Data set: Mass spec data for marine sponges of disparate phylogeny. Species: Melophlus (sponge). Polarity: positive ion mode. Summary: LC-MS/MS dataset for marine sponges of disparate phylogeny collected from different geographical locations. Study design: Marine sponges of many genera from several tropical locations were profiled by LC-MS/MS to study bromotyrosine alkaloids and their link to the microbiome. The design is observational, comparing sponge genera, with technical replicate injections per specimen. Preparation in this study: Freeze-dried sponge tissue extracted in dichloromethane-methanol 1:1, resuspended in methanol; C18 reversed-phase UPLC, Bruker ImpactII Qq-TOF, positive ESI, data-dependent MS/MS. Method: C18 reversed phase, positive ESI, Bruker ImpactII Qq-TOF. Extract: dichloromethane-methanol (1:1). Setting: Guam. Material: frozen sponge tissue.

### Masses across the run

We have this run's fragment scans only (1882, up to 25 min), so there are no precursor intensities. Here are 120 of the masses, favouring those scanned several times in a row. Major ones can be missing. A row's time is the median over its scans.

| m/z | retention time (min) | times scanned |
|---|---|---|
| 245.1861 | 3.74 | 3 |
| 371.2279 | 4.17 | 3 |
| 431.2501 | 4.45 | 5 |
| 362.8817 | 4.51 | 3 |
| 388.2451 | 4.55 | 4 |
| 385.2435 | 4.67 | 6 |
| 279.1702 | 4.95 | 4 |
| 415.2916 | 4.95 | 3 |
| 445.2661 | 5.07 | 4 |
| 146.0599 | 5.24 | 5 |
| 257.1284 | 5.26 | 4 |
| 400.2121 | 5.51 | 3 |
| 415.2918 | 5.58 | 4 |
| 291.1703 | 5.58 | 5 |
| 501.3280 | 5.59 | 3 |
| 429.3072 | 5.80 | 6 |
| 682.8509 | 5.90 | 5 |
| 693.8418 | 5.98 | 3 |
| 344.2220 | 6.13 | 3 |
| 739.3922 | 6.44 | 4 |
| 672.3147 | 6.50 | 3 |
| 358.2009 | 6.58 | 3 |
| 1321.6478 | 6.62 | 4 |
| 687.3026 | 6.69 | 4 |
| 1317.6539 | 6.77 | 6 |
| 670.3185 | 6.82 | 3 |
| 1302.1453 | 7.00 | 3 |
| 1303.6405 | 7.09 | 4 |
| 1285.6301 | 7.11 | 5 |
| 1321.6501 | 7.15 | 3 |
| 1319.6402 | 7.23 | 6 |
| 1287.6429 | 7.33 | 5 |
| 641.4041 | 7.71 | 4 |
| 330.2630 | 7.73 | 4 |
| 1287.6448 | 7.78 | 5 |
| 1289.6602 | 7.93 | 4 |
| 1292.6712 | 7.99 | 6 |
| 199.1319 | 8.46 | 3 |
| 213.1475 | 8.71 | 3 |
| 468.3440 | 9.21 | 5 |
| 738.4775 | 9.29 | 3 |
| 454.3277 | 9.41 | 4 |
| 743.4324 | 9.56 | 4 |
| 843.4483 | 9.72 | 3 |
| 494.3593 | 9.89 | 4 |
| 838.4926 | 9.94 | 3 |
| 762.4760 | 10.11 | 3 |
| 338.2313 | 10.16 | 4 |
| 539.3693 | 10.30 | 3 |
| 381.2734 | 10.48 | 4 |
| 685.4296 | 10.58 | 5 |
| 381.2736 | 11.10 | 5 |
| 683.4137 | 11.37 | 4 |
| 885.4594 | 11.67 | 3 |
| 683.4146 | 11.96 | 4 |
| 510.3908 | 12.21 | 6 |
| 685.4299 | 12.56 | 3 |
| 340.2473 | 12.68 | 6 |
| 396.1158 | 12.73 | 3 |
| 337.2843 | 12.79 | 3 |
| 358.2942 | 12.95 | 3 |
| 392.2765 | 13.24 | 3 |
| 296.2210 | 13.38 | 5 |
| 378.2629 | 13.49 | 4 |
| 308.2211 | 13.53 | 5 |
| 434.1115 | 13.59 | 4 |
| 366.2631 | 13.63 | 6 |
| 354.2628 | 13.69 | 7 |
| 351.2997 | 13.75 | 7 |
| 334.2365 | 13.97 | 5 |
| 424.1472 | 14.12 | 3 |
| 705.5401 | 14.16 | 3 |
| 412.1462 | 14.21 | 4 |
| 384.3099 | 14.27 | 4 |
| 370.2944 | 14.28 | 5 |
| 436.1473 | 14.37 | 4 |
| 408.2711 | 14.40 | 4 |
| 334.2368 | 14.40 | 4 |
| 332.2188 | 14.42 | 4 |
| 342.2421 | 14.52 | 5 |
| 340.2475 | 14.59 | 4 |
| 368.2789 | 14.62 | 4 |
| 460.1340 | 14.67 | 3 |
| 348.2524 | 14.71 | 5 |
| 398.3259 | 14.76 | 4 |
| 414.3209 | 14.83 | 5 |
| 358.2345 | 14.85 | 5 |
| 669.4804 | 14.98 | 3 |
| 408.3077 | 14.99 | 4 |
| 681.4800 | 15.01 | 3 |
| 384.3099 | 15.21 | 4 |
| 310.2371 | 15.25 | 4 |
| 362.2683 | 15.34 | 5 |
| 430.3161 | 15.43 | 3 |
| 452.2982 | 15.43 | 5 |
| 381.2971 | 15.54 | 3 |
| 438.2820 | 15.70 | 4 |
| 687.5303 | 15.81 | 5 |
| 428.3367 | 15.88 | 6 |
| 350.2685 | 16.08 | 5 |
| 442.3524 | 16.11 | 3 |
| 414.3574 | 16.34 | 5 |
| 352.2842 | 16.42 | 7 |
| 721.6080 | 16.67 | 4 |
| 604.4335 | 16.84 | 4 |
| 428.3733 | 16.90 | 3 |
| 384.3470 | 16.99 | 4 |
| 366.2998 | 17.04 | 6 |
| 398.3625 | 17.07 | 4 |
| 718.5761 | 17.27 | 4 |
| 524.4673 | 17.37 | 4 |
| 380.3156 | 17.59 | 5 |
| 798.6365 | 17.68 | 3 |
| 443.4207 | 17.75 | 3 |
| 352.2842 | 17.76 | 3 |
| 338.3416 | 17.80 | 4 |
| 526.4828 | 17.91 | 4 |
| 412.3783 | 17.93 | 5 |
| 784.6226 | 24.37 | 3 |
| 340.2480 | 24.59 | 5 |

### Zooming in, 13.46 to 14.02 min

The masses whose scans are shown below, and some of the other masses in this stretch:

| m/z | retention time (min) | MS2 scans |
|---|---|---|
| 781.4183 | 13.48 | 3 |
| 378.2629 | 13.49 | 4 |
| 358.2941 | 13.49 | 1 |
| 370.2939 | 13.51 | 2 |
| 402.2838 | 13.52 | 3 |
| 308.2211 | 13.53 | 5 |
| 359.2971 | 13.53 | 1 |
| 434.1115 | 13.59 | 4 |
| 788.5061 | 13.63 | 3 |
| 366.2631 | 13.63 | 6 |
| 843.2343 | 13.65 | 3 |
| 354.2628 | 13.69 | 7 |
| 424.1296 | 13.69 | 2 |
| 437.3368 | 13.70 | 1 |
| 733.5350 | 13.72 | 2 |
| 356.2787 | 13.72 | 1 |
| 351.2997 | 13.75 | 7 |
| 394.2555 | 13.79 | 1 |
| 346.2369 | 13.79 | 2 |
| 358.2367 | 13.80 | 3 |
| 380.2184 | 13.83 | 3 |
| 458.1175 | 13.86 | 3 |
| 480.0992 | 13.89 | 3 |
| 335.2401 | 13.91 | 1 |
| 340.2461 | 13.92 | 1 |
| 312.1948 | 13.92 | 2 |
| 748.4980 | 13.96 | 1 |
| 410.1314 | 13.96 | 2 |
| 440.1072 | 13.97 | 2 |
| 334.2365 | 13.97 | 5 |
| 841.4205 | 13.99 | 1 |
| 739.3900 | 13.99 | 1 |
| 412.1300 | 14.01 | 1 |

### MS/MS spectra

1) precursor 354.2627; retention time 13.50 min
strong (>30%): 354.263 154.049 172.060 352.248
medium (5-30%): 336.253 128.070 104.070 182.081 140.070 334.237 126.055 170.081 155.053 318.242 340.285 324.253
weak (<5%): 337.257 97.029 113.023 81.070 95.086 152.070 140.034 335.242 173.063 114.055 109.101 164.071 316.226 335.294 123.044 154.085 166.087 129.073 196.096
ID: Likely formula C20H35NO4 ([M+H]+, ion C20H36NO4+).
Annotated peaks: 97.029 C5H5O2+; 104.070 C4H10NO2+; 113.023 C5H5O3+; 126.055 C6H8NO2+; 128.070 C6H10NO2+; 140.070 C7H10NO2+; 154.049 C7H8NO3+; 170.081 C8H12NO3+; 172.060 C7H10NO4+; 182.081 C9H12NO3+; 318.242 C20H32NO2+ loss of 2 H2O; 324.253 C19H34NO3+ loss of CH2O; 336.253 C20H34NO3+ loss of H2O; 354.263 precursor

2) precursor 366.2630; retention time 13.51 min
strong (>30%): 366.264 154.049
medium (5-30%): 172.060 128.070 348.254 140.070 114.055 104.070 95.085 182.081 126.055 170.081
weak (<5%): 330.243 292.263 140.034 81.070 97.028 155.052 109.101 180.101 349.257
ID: Composition C21H36NO4+; not identified further.
Annotated peaks: 81.070 C6H9+; 95.085 C7H11+; 97.028 C5H5O2+; 104.070 C4H10NO2+; 109.101 C8H13+; 114.055 C5H8NO2+; 126.055 C6H8NO2+; 128.070 C6H10NO2+; 140.034 C6H6NO3+; 140.070 C7H10NO2+; 154.049 C7H8NO3+; 170.081 C8H12NO3+; 172.060 C7H10NO4+; 180.101 C10H14NO2+; 182.081 C9H12NO3+; 292.263 C19H34NO+ loss of C2H2O3; 330.243 C21H32NO2+ loss of 2 H2O; 348.254 C21H34NO3+ loss of H2O; 366.264 precursor

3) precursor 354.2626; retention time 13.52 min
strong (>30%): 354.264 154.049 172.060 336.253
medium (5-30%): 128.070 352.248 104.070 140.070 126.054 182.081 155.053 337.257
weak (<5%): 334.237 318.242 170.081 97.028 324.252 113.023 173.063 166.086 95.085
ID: Likely formula C20H35NO4 ([M+H]+, ion C20H36NO4+).
Annotated peaks: 97.028 C5H5O2+; 104.070 C4H10NO2+; 126.054 C6H8NO2+; 128.070 C6H10NO2+; 140.070 C7H10NO2+; 154.049 C7H8NO3+; 170.081 C8H12NO3+; 172.060 C7H10NO4+; 182.081 C9H12NO3+; 318.242 C20H32NO2+ loss of 2 H2O; 324.252 C19H34NO3+ loss of CH2O; 336.253 C20H34NO3+ loss of H2O; 354.264 precursor

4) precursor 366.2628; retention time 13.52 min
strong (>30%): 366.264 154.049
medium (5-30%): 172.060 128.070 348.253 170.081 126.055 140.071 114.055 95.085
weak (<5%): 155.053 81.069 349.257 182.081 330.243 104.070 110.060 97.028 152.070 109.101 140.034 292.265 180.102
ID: Composition C21H36NO4+; not identified further.
Annotated peaks: 81.069 C6H9+; 95.085 C7H11+; 97.028 C5H5O2+; 104.070 C4H10NO2+; 109.101 C8H13+; 110.060 C6H8NO+; 114.055 C5H8NO2+; 126.055 C6H8NO2+; 128.070 C6H10NO2+; 140.034 C6H6NO3+; 140.071 C7H10NO2+; 152.070 C8H10NO2+; 154.049 C7H8NO3+; 170.081 C8H12NO3+; 172.060 C7H10NO4+; 182.081 C9H12NO3+; 292.265 C19H34NO+ loss of C2H2O3; 330.243 C21H32NO2+ loss of 2 H2O; 348.253 C21H34NO3+ loss of H2O; 366.264 precursor

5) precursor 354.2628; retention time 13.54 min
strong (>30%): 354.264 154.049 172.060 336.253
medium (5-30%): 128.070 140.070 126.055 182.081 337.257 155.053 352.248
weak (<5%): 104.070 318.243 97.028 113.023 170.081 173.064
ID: Likely formula C20H35NO4 ([M+H]+, ion C20H36NO4+).
Annotated peaks: 97.028 C5H5O2+; 104.070 C4H10NO2+; 126.055 C6H8NO2+; 128.070 C6H10NO2+; 140.070 C7H10NO2+; 154.049 C7H8NO3+; 172.060 C7H10NO4+; 182.081 C9H12NO3+; 318.243 C20H32NO2+ loss of 2 H2O; 336.253 C20H34NO3+ loss of H2O; 354.264 precursor

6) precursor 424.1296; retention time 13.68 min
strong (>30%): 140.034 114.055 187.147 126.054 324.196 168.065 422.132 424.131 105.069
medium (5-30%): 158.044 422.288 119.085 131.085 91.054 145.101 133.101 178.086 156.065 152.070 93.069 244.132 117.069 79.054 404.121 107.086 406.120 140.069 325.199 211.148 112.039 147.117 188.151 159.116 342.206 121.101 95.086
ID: Mass differences fit H2O to 406.120. Fragments with one fitting formula: 159.116 C12H15+, 147.117 C11H15+, 145.101 C11H13+, 140.034 C6H6NO3+, 133.101 C10H13+, 131.085 C10H11+, 121.101 C9H13+, 119.085 C9H11+, 117.069 C9H9+, 114.055 C5H8NO2+, 112.039 C5H6NO2+, 107.086 C8H11+, 105.069 C8H9+, 95.086 C7H11+, 93.069 C7H9+, 91.054 C7H7+, 79.054 C6H7+. Commonly read as 91.054 (benzyl or tropylium), though other structures fit. Ranked ion formulas (unconfirmed): C22H19FN3O5+ 0.14.

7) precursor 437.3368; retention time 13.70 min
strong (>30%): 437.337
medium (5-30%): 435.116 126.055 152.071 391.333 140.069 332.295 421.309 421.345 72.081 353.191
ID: Ion formula probably C25H45N2O4+.
Annotated peaks: 72.081 C4H10N+; 126.055 C6H8NO2+; 140.069 C7H10NO2+; 152.071 C8H10NO2+; 332.295 C22H38NO+; 391.333 C24H43N2O2+ loss of CH2O2; 437.337 precursor

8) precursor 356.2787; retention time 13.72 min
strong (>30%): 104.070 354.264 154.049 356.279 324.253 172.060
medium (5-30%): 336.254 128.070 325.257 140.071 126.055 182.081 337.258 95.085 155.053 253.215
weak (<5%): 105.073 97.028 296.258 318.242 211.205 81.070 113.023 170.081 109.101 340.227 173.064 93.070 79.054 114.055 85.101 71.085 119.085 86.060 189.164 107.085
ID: Likely formula C20H37NO4 ([M+H]+, ion C20H38NO4+).
Annotated peaks: 95.085 C7H11+; 97.028 C5H5O2+; 104.070 C4H10NO2+; 126.055 C6H8NO2+; 128.070 C6H10NO2+; 140.071 C7H10NO2+; 154.049 C7H8NO3+; 172.060 C7H10NO4+; 182.081 C9H12NO3+; 253.215 C16H29O2+; 296.258 C18H34NO2+ loss of C2H4O2; 324.253 C19H34NO3+ loss of CH4O; 356.279 precursor

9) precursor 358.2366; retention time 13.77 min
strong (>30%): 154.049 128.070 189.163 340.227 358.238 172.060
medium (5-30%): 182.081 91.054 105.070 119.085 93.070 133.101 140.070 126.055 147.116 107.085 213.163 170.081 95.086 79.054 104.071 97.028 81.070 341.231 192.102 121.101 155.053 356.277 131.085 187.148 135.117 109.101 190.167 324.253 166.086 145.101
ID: Composition C22H32NO3+; not identified further.
Annotated peaks: 79.054 C6H7+; 81.070 C6H9+; 91.054 C7H7+; 93.070 C7H9+; 95.086 C7H11+; 97.028 C5H5O2+; 104.071 C4H10NO2+; 105.070 C8H9+; 107.085 C8H11+; 109.101 C8H13+; 119.085 C9H11+; 121.101 C9H13+; 126.055 C6H8NO2+; 128.070 C6H10NO2+; 131.085 C10H11+; 133.101 C10H13+; 135.117 C10H15+; 140.070 C7H10NO2+; 145.101 C11H13+; 147.116 C11H15+; 154.049 C7H8NO3+; 166.086 C9H12NO2+; 170.081 C8H12NO3+; 182.081 C9H12NO3+; 187.148 C14H19+; 189.163 C14H21+; 192.102 C11H14NO2+; 213.163 C16H21+; 340.227 C22H30NO2+ loss of H2O; 358.238 precursor

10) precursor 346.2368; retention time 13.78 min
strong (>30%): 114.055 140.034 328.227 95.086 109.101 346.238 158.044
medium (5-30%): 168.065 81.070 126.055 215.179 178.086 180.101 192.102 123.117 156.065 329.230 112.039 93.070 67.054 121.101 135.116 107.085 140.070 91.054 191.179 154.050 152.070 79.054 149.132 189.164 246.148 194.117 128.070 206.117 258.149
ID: Likely formula C21H31NO3 ([M+H]+, ion C21H32NO3+).
Annotated peaks: 67.054 C5H7+; 79.054 C6H7+; 81.070 C6H9+; 91.054 C7H7+; 93.070 C7H9+; 95.086 C7H11+; 107.085 C8H11+; 109.101 C8H13+; 112.039 C5H6NO2+; 114.055 C5H8NO2+; 121.101 C9H13+; 123.117 C9H15+; 126.055 C6H8NO2+; 128.070 C6H10NO2+; 135.116 C10H15+; 140.034 C6H6NO3+; 140.070 C7H10NO2+; 149.132 C11H17+; 152.070 C8H10NO2+; 154.050 C7H8NO3+; 156.065 C7H10NO3+; 168.065 C8H10NO3+; 178.086 C10H12NO2+; 180.101 C10H14NO2+; 189.164 C14H21+; 191.179 C14H23+; 192.102 C11H14NO2+; 194.117 C11H16NO2+; 206.117 C12H16NO2+; 215.179 C16H23+; 246.148 C15H20NO2+; 258.149 C16H20NO2+ loss of C5H12O; 328.227 C21H30NO2+ loss of H2O; 346.238 precursor

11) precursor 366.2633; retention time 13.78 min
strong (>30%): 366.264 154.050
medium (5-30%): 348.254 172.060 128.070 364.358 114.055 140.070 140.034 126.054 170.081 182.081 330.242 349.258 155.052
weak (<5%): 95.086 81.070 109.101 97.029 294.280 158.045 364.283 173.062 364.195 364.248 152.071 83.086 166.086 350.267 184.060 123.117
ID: Composition C21H36NO4+; not identified further.
Annotated peaks: 81.070 C6H9+; 95.086 C7H11+; 97.029 C5H5O2+; 109.101 C8H13+; 114.055 C5H8NO2+; 126.054 C6H8NO2+; 128.070 C6H10NO2+; 140.034 C6H6NO3+; 140.070 C7H10NO2+; 154.050 C7H8NO3+; 158.045 C6H8NO4+; 170.081 C8H12NO3+; 172.060 C7H10NO4+; 182.081 C9H12NO3+; 294.280 C19H36NO+ loss of C2O3; 330.242 C21H32NO2+ loss of 2 H2O; 348.254 C21H34NO3+ loss of H2O; 366.264 precursor

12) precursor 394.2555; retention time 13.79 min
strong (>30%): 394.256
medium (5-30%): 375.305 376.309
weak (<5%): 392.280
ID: Composition C20H37NNaO5+; not identified further. Another ion of the same compound would help confirm this.

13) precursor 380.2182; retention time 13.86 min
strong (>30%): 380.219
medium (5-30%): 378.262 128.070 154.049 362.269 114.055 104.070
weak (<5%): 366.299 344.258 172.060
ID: Composition C22H31NNaO3+; not identified further. Another ion of the same compound would help confirm this.

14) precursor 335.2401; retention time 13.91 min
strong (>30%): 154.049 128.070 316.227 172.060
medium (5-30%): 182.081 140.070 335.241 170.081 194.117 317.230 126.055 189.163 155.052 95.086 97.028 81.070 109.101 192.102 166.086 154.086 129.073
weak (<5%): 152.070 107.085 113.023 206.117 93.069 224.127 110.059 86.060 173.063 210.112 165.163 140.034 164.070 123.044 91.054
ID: Likely formula C20H31NO3 ([M+H]+, ion C20H32NO3+). What was isolated is the M+1 isotope of that ion.

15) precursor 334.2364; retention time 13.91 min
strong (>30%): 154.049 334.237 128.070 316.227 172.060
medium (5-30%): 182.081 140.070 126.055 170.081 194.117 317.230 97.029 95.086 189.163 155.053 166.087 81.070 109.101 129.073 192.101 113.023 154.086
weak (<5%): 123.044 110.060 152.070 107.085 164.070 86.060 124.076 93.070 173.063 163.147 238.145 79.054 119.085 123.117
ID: Composition C20H32NO3+; not identified further.
Annotated peaks: 81.070 C6H9+; 95.086 C7H11+; 97.029 C5H5O2+; 109.101 C8H13+; 113.023 C5H5O3+; 126.055 C6H8NO2+; 128.070 C6H10NO2+; 140.070 C7H10NO2+; 154.049 C7H8NO3+; 154.086 C8H12NO2+; 166.087 C9H12NO2+; 170.081 C8H12NO3+; 182.081 C9H12NO3+; 189.163 C14H21+; 192.101 C11H14NO2+; 194.117 C11H16NO2+; 316.227 C20H30NO2+ loss of H2O; 334.237 precursor

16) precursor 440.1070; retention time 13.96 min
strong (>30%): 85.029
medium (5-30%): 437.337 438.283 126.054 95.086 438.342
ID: Fragments with one fitting formula: 95.086 C7H11+, 85.029 C4H5O2+.

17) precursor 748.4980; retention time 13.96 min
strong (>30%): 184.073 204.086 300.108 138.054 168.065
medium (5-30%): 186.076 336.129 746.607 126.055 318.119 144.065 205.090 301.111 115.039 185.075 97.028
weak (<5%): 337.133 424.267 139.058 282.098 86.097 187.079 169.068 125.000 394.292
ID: Fragments with one fitting formula: 144.065 C6H10NO3+, 115.039 C5H7O3+.

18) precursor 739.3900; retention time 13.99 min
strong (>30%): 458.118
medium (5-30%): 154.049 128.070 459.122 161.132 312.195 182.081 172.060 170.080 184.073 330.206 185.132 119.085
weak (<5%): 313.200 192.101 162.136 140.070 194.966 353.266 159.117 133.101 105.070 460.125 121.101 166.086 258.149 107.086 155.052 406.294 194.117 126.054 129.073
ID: Fragments with one fitting formula: 161.132 C12H17+, 119.085 C9H11+.

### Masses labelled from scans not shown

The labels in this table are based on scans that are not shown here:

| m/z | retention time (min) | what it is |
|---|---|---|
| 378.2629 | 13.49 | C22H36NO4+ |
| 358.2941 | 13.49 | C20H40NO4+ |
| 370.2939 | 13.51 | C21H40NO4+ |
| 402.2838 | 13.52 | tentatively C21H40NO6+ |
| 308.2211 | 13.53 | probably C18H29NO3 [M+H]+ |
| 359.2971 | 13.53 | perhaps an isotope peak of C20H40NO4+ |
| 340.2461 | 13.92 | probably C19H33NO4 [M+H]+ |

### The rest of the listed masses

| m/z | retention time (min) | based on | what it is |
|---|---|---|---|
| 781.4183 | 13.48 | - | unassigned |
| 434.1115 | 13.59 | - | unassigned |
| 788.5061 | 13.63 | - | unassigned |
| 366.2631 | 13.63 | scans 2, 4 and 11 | C21H36NO4+ |
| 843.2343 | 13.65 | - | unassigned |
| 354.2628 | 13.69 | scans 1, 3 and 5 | probably C20H35NO4 [M+H]+ |
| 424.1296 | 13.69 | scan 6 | unassigned |
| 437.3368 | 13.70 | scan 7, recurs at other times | tentatively C25H45N2O4+ (perhaps background, or a peak's tail) |
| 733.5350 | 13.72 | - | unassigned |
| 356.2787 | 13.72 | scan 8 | probably C20H37NO4 [M+H]+ |
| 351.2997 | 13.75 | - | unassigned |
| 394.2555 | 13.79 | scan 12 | probably C20H37NNaO5+ |
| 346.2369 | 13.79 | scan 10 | probably C21H31NO3 [M+H]+ |
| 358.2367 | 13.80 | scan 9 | C22H32NO3+ |
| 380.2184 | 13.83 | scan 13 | probably C22H31NNaO3+ |
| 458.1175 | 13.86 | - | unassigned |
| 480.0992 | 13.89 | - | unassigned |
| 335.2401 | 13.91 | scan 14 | perhaps an isotope peak of C20H32NO3+ |
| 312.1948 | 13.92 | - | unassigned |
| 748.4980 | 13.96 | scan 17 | unassigned |
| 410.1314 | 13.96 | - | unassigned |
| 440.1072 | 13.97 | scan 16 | unassigned |
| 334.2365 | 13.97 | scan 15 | C20H32NO3+ |
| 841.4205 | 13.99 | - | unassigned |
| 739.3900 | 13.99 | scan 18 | unassigned |
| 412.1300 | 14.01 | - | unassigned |